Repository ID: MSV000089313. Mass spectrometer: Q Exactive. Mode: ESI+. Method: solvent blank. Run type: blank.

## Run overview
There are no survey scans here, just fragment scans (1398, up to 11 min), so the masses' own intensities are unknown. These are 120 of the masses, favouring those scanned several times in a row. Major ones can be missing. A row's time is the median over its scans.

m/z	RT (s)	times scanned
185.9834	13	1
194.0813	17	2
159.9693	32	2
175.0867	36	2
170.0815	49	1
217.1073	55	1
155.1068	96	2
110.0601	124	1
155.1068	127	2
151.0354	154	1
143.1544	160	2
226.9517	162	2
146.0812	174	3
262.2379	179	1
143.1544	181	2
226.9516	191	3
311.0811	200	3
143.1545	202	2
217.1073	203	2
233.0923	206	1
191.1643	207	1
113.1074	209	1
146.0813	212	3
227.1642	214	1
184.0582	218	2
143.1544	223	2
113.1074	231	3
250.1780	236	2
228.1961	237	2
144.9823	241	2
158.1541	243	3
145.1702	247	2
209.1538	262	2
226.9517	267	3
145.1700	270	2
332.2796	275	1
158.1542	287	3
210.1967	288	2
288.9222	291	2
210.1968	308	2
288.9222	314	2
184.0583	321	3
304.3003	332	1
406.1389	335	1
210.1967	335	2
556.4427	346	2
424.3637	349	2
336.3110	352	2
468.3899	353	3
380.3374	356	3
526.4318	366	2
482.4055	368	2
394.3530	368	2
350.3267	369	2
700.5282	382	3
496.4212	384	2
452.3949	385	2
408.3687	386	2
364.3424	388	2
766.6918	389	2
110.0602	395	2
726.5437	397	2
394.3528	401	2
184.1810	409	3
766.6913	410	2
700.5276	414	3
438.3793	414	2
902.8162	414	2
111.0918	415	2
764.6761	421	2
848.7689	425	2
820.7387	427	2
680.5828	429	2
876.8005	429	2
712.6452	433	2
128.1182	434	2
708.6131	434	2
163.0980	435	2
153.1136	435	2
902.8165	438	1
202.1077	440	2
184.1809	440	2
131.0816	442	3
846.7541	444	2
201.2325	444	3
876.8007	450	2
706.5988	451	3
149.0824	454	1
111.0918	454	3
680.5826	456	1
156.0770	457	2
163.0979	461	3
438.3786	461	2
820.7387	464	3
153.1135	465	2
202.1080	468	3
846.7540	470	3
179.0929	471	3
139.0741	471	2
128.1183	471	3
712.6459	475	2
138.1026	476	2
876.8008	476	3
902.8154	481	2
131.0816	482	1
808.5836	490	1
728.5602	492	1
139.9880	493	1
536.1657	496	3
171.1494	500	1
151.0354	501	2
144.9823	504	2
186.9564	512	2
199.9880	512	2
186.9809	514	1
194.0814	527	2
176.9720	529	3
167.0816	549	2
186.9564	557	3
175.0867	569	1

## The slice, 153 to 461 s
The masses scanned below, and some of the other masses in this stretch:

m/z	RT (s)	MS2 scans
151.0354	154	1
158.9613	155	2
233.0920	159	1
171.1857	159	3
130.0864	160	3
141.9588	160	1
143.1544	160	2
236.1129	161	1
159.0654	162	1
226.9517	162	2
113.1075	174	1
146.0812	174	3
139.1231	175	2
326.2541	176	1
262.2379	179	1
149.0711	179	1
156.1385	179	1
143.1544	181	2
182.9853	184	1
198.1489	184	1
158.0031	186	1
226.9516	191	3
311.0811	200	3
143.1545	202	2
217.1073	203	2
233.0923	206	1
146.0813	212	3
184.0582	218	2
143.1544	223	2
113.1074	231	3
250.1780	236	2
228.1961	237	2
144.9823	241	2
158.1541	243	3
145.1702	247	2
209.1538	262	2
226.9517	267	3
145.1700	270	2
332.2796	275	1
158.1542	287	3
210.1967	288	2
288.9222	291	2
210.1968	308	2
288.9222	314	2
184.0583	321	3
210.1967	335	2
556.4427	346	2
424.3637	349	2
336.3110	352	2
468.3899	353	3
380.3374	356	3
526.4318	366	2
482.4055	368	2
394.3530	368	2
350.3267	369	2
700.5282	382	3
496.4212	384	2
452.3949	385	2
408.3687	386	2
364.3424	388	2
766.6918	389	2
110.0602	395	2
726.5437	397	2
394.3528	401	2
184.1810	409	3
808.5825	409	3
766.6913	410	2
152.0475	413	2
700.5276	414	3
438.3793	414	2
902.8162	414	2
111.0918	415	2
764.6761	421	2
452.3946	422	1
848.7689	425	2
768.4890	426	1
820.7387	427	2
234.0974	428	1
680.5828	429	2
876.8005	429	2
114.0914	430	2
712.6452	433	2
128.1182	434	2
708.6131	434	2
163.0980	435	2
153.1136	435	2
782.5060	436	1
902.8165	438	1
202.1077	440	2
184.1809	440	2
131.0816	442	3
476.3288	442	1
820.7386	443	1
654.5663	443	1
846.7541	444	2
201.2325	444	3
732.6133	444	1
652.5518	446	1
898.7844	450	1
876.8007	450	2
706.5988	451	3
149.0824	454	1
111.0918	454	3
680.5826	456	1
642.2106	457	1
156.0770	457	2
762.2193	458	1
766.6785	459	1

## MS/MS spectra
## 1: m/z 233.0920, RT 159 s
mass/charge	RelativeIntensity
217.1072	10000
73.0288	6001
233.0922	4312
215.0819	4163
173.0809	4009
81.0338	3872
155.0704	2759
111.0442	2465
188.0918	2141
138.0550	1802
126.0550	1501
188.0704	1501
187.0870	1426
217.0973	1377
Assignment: Composition C12H13N2O3+; not identified further.
Fragment ions:
  73.0288 = C3H5O2+ (C9H8N2O lost)
  81.0338 = C5H5O+ (C7H8N2O2 lost)
  111.0442 = C6H7O2+ (C6H6N2O lost)
  126.0550 = C6H8NO2+ (C6H5NO lost)
  138.0550 = C7H8NO2+ (C5H5NO lost)
  155.0704 = C8H11O3+ (C4H2N2 lost)
  187.0870 = C11H11N2O+ (CH2O2 lost)
  188.0704 = C11H10NO2+ (CH3NO lost)
  215.0819 = C12H11N2O2+ (H2O lost)
  233.0922 = precursor

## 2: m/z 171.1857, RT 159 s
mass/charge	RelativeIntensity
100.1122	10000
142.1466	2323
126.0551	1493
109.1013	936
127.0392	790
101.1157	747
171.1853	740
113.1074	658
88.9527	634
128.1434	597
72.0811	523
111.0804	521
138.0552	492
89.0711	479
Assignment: Likely formula C10H22N2 ([M+H]+, ion C10H23N2+).
Fragment ions:
  72.0811 = C4H10N+ (C6H13N lost)
  100.1122 = C6H14N+ (C4H9N lost)
  113.1074 = C6H13N2+ (C4H10 lost)
  128.1434 = C8H18N+ (C2H5N lost)
  171.1853 = precursor

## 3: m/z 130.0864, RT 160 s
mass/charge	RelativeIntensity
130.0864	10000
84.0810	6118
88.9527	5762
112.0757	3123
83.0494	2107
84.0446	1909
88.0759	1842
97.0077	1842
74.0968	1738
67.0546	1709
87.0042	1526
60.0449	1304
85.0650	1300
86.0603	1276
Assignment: Likely formula C6H11NO2 ([M+H]+, ion C6H12NO2+).
Fragment ions:
  60.0449 = C2H6NO+ (C4H6O lost)
  67.0546 = C5H7+ (CH5NO2 lost)
  74.0968 = C4H12N+ (C2O2 lost)
  83.0494 = C5H7O+ (CH5NO lost)
  84.0446 = C4H6NO+ (C2H6O lost)
  84.0810 = C5H10N+ (CH2O2 lost)
  85.0650 = C5H9O+ (CH3NO lost)
  86.0603 = C4H8NO+ (C2H4O lost)
  88.0759 = C4H10NO+ (C2H2O lost)
  112.0757 = C6H10NO+ (H2O lost)
  130.0864 = precursor

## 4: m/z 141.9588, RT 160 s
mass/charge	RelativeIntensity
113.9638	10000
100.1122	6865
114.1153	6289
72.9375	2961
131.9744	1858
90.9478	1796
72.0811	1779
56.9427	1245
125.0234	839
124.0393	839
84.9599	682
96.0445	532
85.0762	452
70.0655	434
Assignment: Likely inorganic or metal-containing ion.

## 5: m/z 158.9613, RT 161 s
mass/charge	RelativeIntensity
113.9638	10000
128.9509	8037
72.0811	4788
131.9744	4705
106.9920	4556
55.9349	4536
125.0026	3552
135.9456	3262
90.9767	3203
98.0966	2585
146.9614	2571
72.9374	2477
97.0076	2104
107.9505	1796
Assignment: Likely salt cluster ion.

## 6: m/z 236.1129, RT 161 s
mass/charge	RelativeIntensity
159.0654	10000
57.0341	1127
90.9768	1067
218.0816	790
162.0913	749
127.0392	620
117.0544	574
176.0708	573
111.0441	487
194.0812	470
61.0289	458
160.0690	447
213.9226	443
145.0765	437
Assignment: [M+NH4]+ of C9H14O6, probably triacetin, CC(=O)OCC(COC(C)=O)OC(C)=O.
Possible structures for C9H14O6 [M+NH4]+ (probability):
  85% triacetin, CC(=O)OCC(COC(C)=O)OC(C)=O
  15% not listed
Fragment ions:
  57.0341 = C3H5O+ (C6H13NO5 lost)
  61.0289 = C2H5O2+ (C7H13NO4 lost)
  111.0441 = C6H7O2+
  117.0544 = C5H9O3+ (C4H9NO3 lost)
  127.0392 = C6H7O3+
  159.0654 = C7H11O4+ (C2H7NO2 lost)

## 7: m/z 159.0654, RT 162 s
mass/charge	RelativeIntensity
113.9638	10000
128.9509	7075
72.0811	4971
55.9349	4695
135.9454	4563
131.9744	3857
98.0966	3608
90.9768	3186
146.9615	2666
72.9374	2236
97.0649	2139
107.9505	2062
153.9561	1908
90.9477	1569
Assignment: Fragments with one fitting formula: 97.0649 C6H9O+.

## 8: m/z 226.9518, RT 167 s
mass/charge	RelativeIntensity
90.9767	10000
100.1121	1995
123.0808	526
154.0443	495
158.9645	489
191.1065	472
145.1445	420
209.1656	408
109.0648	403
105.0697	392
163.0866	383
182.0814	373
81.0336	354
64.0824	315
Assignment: Likely salt cluster ion.

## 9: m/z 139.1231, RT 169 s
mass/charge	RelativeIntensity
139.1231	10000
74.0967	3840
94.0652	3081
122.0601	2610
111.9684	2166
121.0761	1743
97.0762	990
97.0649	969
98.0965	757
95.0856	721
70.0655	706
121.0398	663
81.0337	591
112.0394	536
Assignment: Ion formula probably C8H15N2+.

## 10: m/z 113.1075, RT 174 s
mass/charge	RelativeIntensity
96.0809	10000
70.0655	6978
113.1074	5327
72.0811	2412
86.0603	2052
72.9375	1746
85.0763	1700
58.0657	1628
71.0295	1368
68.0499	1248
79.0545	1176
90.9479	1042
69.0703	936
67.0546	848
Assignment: Likely formula C6H12N2 ([M+H]+, ion C6H13N2+).
Fragment ions:
  58.0657 = C3H8N+ (C3H5N lost)
  67.0546 = C5H7+ (CH6N2 lost)
  68.0499 = C4H6N+ (C2H7N lost)
  69.0703 = C5H9+ (CH4N2 lost)
  70.0655 = C4H8N+ (C2H5N lost)
  72.0811 = C4H10N+ (C2H3N lost)
  85.0763 = C4H9N2+ (C2H4 lost)
  96.0809 = C6H10N+ (NH3 lost)
  113.1074 = precursor

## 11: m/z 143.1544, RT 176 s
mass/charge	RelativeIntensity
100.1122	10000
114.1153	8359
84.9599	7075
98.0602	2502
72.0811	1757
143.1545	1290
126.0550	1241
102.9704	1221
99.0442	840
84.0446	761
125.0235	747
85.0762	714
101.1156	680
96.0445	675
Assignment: Likely formula C8H18N2 ([M+H]+, ion C8H19N2+).
Fragment ions:
  72.0811 = C4H10N+ (C4H9N lost)
  85.0762 = C4H9N2+ (C4H10 lost)
  100.1122 = C6H14N+ (C2H5N lost)
  143.1545 = precursor

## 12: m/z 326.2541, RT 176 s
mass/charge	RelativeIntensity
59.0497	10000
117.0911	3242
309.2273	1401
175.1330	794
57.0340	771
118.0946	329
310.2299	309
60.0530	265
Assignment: Tentatively PPG (5), CC(O)COC(C)COC(C)COC(C)COC(C)CO (C15H32O6, [M+NH4]+).
Possible structures for C15H32O6 [M+NH4]+ (probability):
  70% PPG (5), CC(O)COC(C)COC(C)COC(C)COC(C)CO
  9% OCCCOCCCOCCCOCCCOCCCO
  3% CC(O)COCC(C)OC(C)COCC(C)OC(C)CO
  18% not listed
Fragment ions:
  57.0340 = C3H5O+
  59.0497 = C3H7O+
  117.0911 = C6H13O2+
  175.1330 = C9H19O3+
  309.2273 = C15H33O6+ (NH3 lost)

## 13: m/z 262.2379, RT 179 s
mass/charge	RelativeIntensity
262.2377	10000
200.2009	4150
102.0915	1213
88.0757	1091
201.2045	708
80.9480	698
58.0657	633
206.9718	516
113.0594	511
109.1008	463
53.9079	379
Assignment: Tentatively 2-[2-(2-hydroxyethoxy)ethyl-octylamino]ethanol, CCCCCCCCN(CCO)CCOCCO (C14H31NO3, [M+H]+).
Possible structures for C14H31NO3 [M+H]+ (probability):
  66% 2-[2-(2-hydroxyethoxy)ethyl-octylamino]ethanol, CCCCCCCCN(CCO)CCOCCO
  34% not listed
Fragment ions:
  58.0657 = C3H8N+
  88.0757 = C4H10NO+ (C10H22O2 lost)
  102.0915 = C5H12NO+ (C9H20O2 lost)
  109.1008 = C8H13+
  113.0594 = C6H9O2+
  200.2009 = C12H26NO+ (C2H6O2 lost)
  262.2377 = precursor

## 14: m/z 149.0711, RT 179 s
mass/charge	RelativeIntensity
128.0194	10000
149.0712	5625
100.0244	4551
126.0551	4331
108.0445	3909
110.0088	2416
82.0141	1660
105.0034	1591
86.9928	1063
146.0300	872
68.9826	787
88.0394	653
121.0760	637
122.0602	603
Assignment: Ion formula probably C8H9N2O+. A better scan would help confirm this. Some main peaks are unassigned, so the spectrum may be mixed.

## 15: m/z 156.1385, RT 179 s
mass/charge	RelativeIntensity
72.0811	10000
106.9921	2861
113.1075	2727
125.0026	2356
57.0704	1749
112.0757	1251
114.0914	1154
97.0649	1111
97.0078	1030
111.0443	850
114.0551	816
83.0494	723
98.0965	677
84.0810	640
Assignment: Likely formula C9H17NO ([M+H]+, ion C9H18NO+).
Fragment ions:
  57.0704 = C4H9+ (C5H9NO lost)
  72.0811 = C4H10N+ (C5H8O lost)
  83.0494 = C5H7O+ (C4H11N lost)
  84.0810 = C5H10N+ (C4H8O lost)
  97.0649 = C6H9O+ (C3H9N lost)
  98.0965 = C6H12N+ (C3H6O lost)
  112.0757 = C6H10NO+ (C3H8 lost)
  114.0914 = C6H12NO+ (C3H6 lost)

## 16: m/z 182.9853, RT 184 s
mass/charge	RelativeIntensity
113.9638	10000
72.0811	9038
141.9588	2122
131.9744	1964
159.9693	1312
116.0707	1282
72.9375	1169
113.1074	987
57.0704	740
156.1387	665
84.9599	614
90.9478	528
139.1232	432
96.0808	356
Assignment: Likely iron adduct ion: FeC5H7N2O2+.

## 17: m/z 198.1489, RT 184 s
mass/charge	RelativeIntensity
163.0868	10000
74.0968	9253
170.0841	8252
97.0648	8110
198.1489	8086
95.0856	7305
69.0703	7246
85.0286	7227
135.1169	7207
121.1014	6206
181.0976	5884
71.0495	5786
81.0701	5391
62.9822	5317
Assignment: Ion formula probably C11H20NO2+.
Fragment ions:
  69.0703 = C5H9+ (C6H11NO2 lost)
  71.0495 = C4H7O+ (C7H13NO lost)
  74.0968 = C4H12N+ (C7H8O2 lost)
  81.0701 = C6H9+ (C5H11NO2 lost)
  85.0286 = C4H5O2+ (C7H15N lost)
  95.0856 = C7H11+ (C4H9NO2 lost)
  97.0648 = C6H9O+ (C5H11NO lost)
  121.1014 = C9H13+ (C2H7NO2 lost)
  135.1169 = C10H15+ (CH5NO2 lost)
  198.1489 = precursor

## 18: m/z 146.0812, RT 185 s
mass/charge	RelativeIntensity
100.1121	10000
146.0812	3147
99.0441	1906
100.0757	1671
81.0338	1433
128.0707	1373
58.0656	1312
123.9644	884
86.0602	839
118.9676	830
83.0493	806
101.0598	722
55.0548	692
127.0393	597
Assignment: Composition C6H12NO3+; not identified further.

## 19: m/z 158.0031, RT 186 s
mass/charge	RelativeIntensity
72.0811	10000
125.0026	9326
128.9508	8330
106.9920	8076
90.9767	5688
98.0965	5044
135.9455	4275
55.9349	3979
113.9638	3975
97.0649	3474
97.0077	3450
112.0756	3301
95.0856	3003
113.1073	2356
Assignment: Unknown.

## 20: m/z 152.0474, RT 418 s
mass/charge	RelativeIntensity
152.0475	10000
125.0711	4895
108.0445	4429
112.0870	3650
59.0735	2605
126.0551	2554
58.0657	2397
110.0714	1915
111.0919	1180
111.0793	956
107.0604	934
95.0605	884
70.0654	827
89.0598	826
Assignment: Ion formula probably C6H11KNO+. This ion alone may not settle the call. Some main peaks are unassigned, so the spectrum may be mixed.

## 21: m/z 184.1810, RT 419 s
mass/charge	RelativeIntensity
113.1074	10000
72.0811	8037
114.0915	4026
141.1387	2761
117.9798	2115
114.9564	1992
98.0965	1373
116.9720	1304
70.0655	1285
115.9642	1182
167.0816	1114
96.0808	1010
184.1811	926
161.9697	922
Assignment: Ion formula probably C10H22N3+.
Possible structures for C10H23N3O [M+H-H2O]+ (probability):
  10% N-[4-(4-aminobutylamino)butyl]acetamide, CC(=O)NCCCCNCCCCN
  90% not listed
Fragment ions:
  70.0655 = C4H8N+ (C6H14N2 lost)
  72.0811 = C4H10N+ (C6H12N2 lost)
  96.0808 = C6H10N+ (C4H12N2 lost)
  98.0965 = C6H12N+ (C4H10N2 lost)
  113.1074 = C6H13N2+ (C4H9N lost)
  141.1387 = C8H17N2+ (C2H5N lost)
  184.1811 = precursor

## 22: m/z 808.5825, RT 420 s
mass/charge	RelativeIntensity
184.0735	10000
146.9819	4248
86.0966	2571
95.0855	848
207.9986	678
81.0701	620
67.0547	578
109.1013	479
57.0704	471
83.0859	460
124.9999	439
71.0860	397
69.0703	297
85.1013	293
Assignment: Ion formula probably C44H84NNaO8P+.
Fragment ions:
  57.0704 = C4H9+
  67.0547 = C5H7+
  81.0701 = C6H9+
  83.0859 = C6H11+
  86.0966 = C5H12N+
  95.0855 = C7H11+
  109.1013 = C8H13+
  146.9819 = C2H5NaO4P+
  207.9986 = C3H8NNaO6P+

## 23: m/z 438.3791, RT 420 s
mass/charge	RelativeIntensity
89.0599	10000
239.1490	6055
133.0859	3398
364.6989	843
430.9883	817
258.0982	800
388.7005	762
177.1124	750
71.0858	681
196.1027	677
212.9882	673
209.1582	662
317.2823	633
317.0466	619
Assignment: Likely formula C23H48O6 ([M+NH4]+, ion C23H52NO6+). Class: Organooxygen compounds.
Possible structures for C23H48O6 [M+NH4]+ (probability):
  15% 2-[2-[2-[2-(2-tridecoxyethoxy)ethoxy]ethoxy]ethoxy]ethanol, CCCCCCCCCCCCCOCCOCCOCCOCCOCCO
  5% CCCCCCCCCCCC(C)OCCOCCOCCOCCOCCO (in silico)
  80% not listed
Fragment ions:
  71.0858 = C5H11+
  239.1490 = C10H23O6+ (C13H29N lost)

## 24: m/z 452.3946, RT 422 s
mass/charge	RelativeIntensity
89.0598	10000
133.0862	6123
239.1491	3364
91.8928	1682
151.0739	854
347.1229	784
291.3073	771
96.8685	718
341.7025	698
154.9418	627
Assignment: Likely CCCCCCCCCCCCCCOCCOCCOCCOCCOCCO or a close isomer (C24H50O6, [M+NH4]+). Class: Organooxygen compounds.
Fragment ions:
  239.1491 = C10H23O6+

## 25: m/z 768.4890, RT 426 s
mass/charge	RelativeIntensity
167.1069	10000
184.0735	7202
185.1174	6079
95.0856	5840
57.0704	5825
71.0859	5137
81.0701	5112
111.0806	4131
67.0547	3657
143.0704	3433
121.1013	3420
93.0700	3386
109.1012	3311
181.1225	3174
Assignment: Fragments with one fitting formula: 167.1069 C10H15O2+, 143.0704 C7H11O3+, 121.1013 C9H13+, 111.0806 C7H11O+, 109.1012 C8H13+, 95.0856 C7H11+, 93.0700 C7H9+, 81.0701 C6H9+, 71.0859 C5H11+, 67.0547 C5H7+, 57.0704 C4H9+.

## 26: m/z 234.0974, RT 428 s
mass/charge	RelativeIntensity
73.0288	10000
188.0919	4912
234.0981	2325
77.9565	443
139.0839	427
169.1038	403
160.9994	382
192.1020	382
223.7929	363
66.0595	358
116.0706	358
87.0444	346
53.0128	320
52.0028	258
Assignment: Likely formula C9H15NO6 ([M+H]+, ion C9H16NO6+). Class: Carboxylic acids and derivatives.
Possible structures for C9H15NO6 [M+H]+ (probability):
  46% 2-[bis(2-formyloxyethyl)amino]ethyl formate, O=COCCN(CCOC=O)CCOC=O
  4% 3-[bis(2-formyloxyethyl)amino]propanoic acid, O=COCCN(CCOC=O)CCC(=O)O
  50% not listed
Fragment ions:
  73.0288 = C3H5O2+ (C6H11NO4 lost)
  188.0919 = C8H14NO4+ (CH2O2 lost)
  234.0981 = precursor

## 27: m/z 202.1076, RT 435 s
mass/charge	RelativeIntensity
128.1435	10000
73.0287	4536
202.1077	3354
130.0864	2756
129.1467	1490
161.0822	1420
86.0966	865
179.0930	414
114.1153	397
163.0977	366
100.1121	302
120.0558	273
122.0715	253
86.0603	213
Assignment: Composition C9H16NO4+; not identified further.

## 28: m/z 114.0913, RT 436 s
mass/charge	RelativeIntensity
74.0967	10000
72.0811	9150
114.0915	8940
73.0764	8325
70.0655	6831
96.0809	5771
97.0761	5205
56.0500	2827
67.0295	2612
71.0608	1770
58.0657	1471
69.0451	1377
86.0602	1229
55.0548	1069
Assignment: Likely formula C6H11NO ([M+H]+, ion C6H12NO+).
Fragment ions:
  55.0548 = C4H7+ (C2H5NO lost)
  56.0500 = C3H6N+ (C3H6O lost)
  58.0657 = C3H8N+ (C3H4O lost)
  70.0655 = C4H8N+ (C2H4O lost)
  72.0811 = C4H10N+ (C2H2O lost)
  86.0602 = C4H8NO+ (C2H4 lost)
  96.0809 = C6H10N+ (H2O lost)
  114.0915 = precursor

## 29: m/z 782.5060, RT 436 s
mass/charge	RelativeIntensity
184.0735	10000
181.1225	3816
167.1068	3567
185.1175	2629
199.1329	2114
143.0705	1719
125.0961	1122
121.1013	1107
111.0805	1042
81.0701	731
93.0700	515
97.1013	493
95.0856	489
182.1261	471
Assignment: Fragments with one fitting formula: 167.1068 C10H15O2+, 143.0705 C7H11O3+, 125.0961 C8H13O+, 121.1013 C9H13+, 111.0805 C7H11O+, 93.0700 C7H9+, 81.0701 C6H9+.

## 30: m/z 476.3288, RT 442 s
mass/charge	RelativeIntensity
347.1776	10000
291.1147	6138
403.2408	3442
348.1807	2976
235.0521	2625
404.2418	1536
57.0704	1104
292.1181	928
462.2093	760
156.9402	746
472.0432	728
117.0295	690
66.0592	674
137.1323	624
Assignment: Tentatively bis(2,4-ditert-butylphenyl) hydrogen phosphite, CC(C)(C)c1ccc(OP(O)Oc2ccc(C(C)(C)C)cc2C(C)(C)C)c(C(C)(C)C)c1 (C28H43O3P, [M+NH4]+).
Possible structures for C28H43O3P [M+NH4]+ (probability):
  57% bis(2,4-ditert-butylphenyl) hydrogen phosphite, CC(C)(C)c1ccc(OP(O)Oc2ccc(C(C)(C)C)cc2C(C)(C)C)c(C(C)(C)C)c1
  43% not listed
Fragment ions:
  57.0704 = C4H9+
  137.1323 = C10H17+
  235.0521 = C12H12O3P+
  291.1147 = C16H20O3P+ (C12H27N lost)
  347.1776 = C20H28O3P+ (C8H19N lost)
  403.2408 = C24H36O3P+ (C4H11N lost)

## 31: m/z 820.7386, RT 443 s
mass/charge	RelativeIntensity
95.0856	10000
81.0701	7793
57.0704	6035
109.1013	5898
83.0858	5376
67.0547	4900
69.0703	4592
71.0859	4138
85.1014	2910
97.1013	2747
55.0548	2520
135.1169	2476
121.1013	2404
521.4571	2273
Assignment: Likely formula C51H94O6 ([M+NH4]+, ion C51H98NO6+).
Fragment ions:
  55.0548 = C4H7+
  57.0704 = C4H9+
  67.0547 = C5H7+
  69.0703 = C5H9+
  71.0859 = C5H11+
  81.0701 = C6H9+
  83.0858 = C6H11+
  85.1014 = C6H13+
  95.0856 = C7H11+
  97.1013 = C7H13+
  109.1013 = C8H13+
  121.1013 = C9H13+
  135.1169 = C10H15+
  521.4571 = C33H61O4+

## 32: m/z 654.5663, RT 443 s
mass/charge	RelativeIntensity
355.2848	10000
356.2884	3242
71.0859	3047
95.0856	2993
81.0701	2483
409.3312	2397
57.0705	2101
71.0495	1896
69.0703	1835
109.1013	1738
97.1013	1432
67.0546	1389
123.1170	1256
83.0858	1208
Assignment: Ion formula probably C39H76NO6+.
Fragment ions:
  57.0705 = C4H9+
  67.0546 = C5H7+
  69.0703 = C5H9+
  71.0495 = C4H7O+
  71.0859 = C5H11+
  81.0701 = C6H9+
  83.0858 = C6H11+
  95.0856 = C7H11+
  97.1013 = C7H13+
  109.1013 = C8H13+
  123.1170 = C9H15+
  355.2848 = C21H39O4+
  409.3312 = C25H45O4+

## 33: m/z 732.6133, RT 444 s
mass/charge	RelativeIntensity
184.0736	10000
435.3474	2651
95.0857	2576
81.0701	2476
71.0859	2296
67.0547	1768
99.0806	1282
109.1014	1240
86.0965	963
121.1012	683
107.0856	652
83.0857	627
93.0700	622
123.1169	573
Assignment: Fragments with one fitting formula: 123.1169 C9H15+, 121.1012 C9H13+, 109.1014 C8H13+, 107.0856 C8H11+, 99.0806 C6H11O+, 95.0857 C7H11+, 93.0700 C7H9+, 86.0965 C5H12N+, 83.0857 C6H11+, 81.0701 C6H9+, 71.0859 C5H11+, 67.0547 C5H7+.

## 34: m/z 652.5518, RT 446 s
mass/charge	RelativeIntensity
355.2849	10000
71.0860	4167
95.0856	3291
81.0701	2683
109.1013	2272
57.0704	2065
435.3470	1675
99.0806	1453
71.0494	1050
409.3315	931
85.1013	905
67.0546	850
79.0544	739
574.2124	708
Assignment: Likely formula C39H70O6 ([M+NH4]+, ion C39H74NO6+).
Fragment ions:
  57.0704 = C4H9+
  67.0546 = C5H7+
  71.0494 = C4H7O+
  71.0860 = C5H11+
  79.0544 = C6H7+
  81.0701 = C6H9+
  85.1013 = C6H13+
  95.0856 = C7H11+
  99.0806 = C6H11O+
  109.1013 = C8H13+
  355.2849 = C21H39O4+
  409.3315 = C25H45O4+
  435.3470 = C27H47O4+

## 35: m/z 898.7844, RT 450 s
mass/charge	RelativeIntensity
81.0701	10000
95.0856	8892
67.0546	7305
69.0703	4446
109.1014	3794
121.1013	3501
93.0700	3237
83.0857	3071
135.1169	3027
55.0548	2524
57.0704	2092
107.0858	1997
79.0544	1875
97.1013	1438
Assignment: Likely formula C57H100O6 ([M+NH4]+, ion C57H104NO6+). Class: Glycerolipids.
Fragment ions:
  55.0548 = C4H7+
  57.0704 = C4H9+
  67.0546 = C5H7+
  69.0703 = C5H9+
  79.0544 = C6H7+
  81.0701 = C6H9+
  83.0857 = C6H11+
  93.0700 = C7H9+
  95.0856 = C7H11+
  97.1013 = C7H13+
  107.0858 = C8H11+
  109.1014 = C8H13+
  121.1013 = C9H13+
  135.1169 = C10H15+

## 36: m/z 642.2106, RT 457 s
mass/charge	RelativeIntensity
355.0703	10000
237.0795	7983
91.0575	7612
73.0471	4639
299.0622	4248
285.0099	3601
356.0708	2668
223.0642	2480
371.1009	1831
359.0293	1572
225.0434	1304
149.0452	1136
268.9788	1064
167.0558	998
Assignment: Likely siloxane background ion.

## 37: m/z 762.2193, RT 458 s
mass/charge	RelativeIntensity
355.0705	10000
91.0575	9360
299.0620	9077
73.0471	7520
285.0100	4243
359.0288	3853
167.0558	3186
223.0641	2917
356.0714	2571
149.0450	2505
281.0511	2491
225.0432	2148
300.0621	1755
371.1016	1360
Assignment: Fragments with one fitting formula: 149.0450 C5H9O5+.

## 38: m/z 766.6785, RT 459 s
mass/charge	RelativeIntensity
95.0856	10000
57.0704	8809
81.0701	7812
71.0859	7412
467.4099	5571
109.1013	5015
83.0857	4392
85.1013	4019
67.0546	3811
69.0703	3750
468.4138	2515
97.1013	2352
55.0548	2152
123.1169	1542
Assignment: Fragments with one fitting formula: 123.1169 C9H15+, 109.1013 C8H13+, 97.1013 C7H13+, 95.0856 C7H11+, 85.1013 C6H13+, 83.0857 C6H11+, 81.0701 C6H9+, 71.0859 C5H11+, 69.0703 C5H9+, 67.0546 C5H7+, 57.0704 C4H9+.

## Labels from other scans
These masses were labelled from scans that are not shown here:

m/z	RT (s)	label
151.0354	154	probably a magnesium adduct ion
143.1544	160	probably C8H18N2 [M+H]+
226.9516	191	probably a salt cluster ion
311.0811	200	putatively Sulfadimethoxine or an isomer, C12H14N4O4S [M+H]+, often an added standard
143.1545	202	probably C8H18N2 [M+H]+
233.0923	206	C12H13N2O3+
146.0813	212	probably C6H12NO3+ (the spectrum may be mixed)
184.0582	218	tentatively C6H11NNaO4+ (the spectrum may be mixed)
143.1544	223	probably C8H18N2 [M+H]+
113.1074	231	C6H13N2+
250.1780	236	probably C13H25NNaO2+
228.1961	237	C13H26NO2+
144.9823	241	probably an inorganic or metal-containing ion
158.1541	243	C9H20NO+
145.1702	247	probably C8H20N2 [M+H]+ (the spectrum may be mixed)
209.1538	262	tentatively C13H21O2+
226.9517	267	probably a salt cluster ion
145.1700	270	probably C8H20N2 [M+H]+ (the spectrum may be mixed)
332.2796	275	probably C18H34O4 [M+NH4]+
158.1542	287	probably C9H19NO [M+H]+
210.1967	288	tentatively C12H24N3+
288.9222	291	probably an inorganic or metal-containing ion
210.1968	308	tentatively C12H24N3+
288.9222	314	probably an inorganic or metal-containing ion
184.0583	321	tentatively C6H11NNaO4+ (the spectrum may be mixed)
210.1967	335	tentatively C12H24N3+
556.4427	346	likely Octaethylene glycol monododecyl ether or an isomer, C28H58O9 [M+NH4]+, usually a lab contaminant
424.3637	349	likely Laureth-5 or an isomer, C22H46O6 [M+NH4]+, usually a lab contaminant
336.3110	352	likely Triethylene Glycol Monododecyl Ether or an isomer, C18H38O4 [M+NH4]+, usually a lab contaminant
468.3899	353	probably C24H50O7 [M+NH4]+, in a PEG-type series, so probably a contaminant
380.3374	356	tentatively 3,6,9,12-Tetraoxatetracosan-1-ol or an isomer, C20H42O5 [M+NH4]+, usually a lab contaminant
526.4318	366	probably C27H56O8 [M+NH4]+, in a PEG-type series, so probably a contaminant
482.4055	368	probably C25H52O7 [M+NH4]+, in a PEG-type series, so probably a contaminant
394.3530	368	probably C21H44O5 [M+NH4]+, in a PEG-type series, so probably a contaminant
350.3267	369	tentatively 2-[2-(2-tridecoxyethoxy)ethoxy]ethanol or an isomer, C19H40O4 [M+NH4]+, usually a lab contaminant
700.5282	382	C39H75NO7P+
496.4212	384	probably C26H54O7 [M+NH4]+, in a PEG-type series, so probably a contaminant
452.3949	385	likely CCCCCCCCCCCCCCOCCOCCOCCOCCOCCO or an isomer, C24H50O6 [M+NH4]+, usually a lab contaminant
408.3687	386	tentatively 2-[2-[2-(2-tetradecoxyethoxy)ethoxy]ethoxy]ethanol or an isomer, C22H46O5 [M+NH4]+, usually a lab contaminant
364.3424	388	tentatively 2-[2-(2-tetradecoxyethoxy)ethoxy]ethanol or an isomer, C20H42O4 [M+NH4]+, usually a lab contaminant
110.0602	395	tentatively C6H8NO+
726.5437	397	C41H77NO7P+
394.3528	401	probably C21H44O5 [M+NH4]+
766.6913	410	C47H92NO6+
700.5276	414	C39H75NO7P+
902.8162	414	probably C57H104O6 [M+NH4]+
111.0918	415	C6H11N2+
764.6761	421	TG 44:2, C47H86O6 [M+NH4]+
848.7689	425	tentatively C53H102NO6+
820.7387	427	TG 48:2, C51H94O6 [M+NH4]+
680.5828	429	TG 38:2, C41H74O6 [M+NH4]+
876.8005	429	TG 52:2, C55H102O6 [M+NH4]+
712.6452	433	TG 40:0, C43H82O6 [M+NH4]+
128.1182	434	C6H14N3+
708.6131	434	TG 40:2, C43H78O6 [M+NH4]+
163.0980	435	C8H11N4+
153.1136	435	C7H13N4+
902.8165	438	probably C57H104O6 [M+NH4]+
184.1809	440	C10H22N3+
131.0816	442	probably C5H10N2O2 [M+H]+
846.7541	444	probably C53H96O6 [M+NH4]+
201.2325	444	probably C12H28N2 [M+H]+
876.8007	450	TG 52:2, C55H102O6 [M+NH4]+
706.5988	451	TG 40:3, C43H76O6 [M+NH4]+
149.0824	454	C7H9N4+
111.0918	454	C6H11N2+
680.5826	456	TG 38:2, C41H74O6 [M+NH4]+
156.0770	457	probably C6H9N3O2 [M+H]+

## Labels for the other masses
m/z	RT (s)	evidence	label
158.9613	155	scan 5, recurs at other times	probably a salt cluster ion (perhaps background, or a peak's tail)
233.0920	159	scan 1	C12H13N2O3+
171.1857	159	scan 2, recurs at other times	probably C10H22N2 [M+H]+ (perhaps background, or a peak's tail)
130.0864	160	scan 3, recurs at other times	probably C6H11NO2 [M+H]+ (perhaps background, or a peak's tail)
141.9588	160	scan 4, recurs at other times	probably an inorganic or metal-containing ion (perhaps background, or a peak's tail)
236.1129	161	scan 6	likely triacetin, C9H14O6 [M+NH4]+
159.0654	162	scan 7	unknown
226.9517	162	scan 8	probably a salt cluster ion
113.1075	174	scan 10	probably C6H12N2 [M+H]+
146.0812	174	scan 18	probably C6H12NO3+
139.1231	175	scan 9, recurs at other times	tentatively C8H15N2+ (perhaps background, or a peak's tail)
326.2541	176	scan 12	tentatively PPG (5), C15H32O6 [M+NH4]+, usually a lab contaminant
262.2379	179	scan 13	tentatively 2-[2-(2-hydroxyethoxy)ethyl-octylamino]ethanol, C14H31NO3 [M+H]+, usually a lab contaminant
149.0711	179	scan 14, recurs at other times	tentatively C8H9N2O+ (the spectrum may be mixed) (perhaps background, or a peak's tail)
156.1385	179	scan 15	probably C9H17NO [M+H]+
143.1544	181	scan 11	probably C8H18N2 [M+H]+
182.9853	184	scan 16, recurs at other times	probably an iron adduct ion (perhaps background, or a peak's tail)
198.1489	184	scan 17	tentatively C11H20NO2+
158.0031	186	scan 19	unknown
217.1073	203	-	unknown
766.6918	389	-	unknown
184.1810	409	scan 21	tentatively C10H22N3+
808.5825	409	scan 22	tentatively C44H84NNaO8P+
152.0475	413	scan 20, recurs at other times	tentatively C6H11KNO+ (the spectrum may be mixed) (perhaps background, or a peak's tail)
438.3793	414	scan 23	probably C23H48O6 [M+NH4]+
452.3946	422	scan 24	likely CCCCCCCCCCCCCCOCCOCCOCCOCCOCCO or an isomer, C24H50O6 [M+NH4]+, usually a lab contaminant
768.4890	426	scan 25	unknown
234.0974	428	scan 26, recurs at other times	probably C9H15NO6 [M+H]+ (perhaps background, or a peak's tail)
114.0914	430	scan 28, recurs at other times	probably C6H11NO [M+H]+ (perhaps background, or a peak's tail)
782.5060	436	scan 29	unknown
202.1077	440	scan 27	probably C9H16NO4+
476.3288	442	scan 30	tentatively bis(2,4-ditert-butylphenyl) hydrogen phosphite, C28H43O3P [M+NH4]+, usually a lab contaminant
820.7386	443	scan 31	probably C51H94O6 [M+NH4]+
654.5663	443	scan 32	tentatively C39H76NO6+
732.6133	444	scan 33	unknown
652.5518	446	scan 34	probably C39H70O6 [M+NH4]+
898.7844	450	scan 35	probably C57H100O6 [M+NH4]+
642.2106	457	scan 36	probably a siloxane background ion
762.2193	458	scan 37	unknown
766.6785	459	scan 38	unknown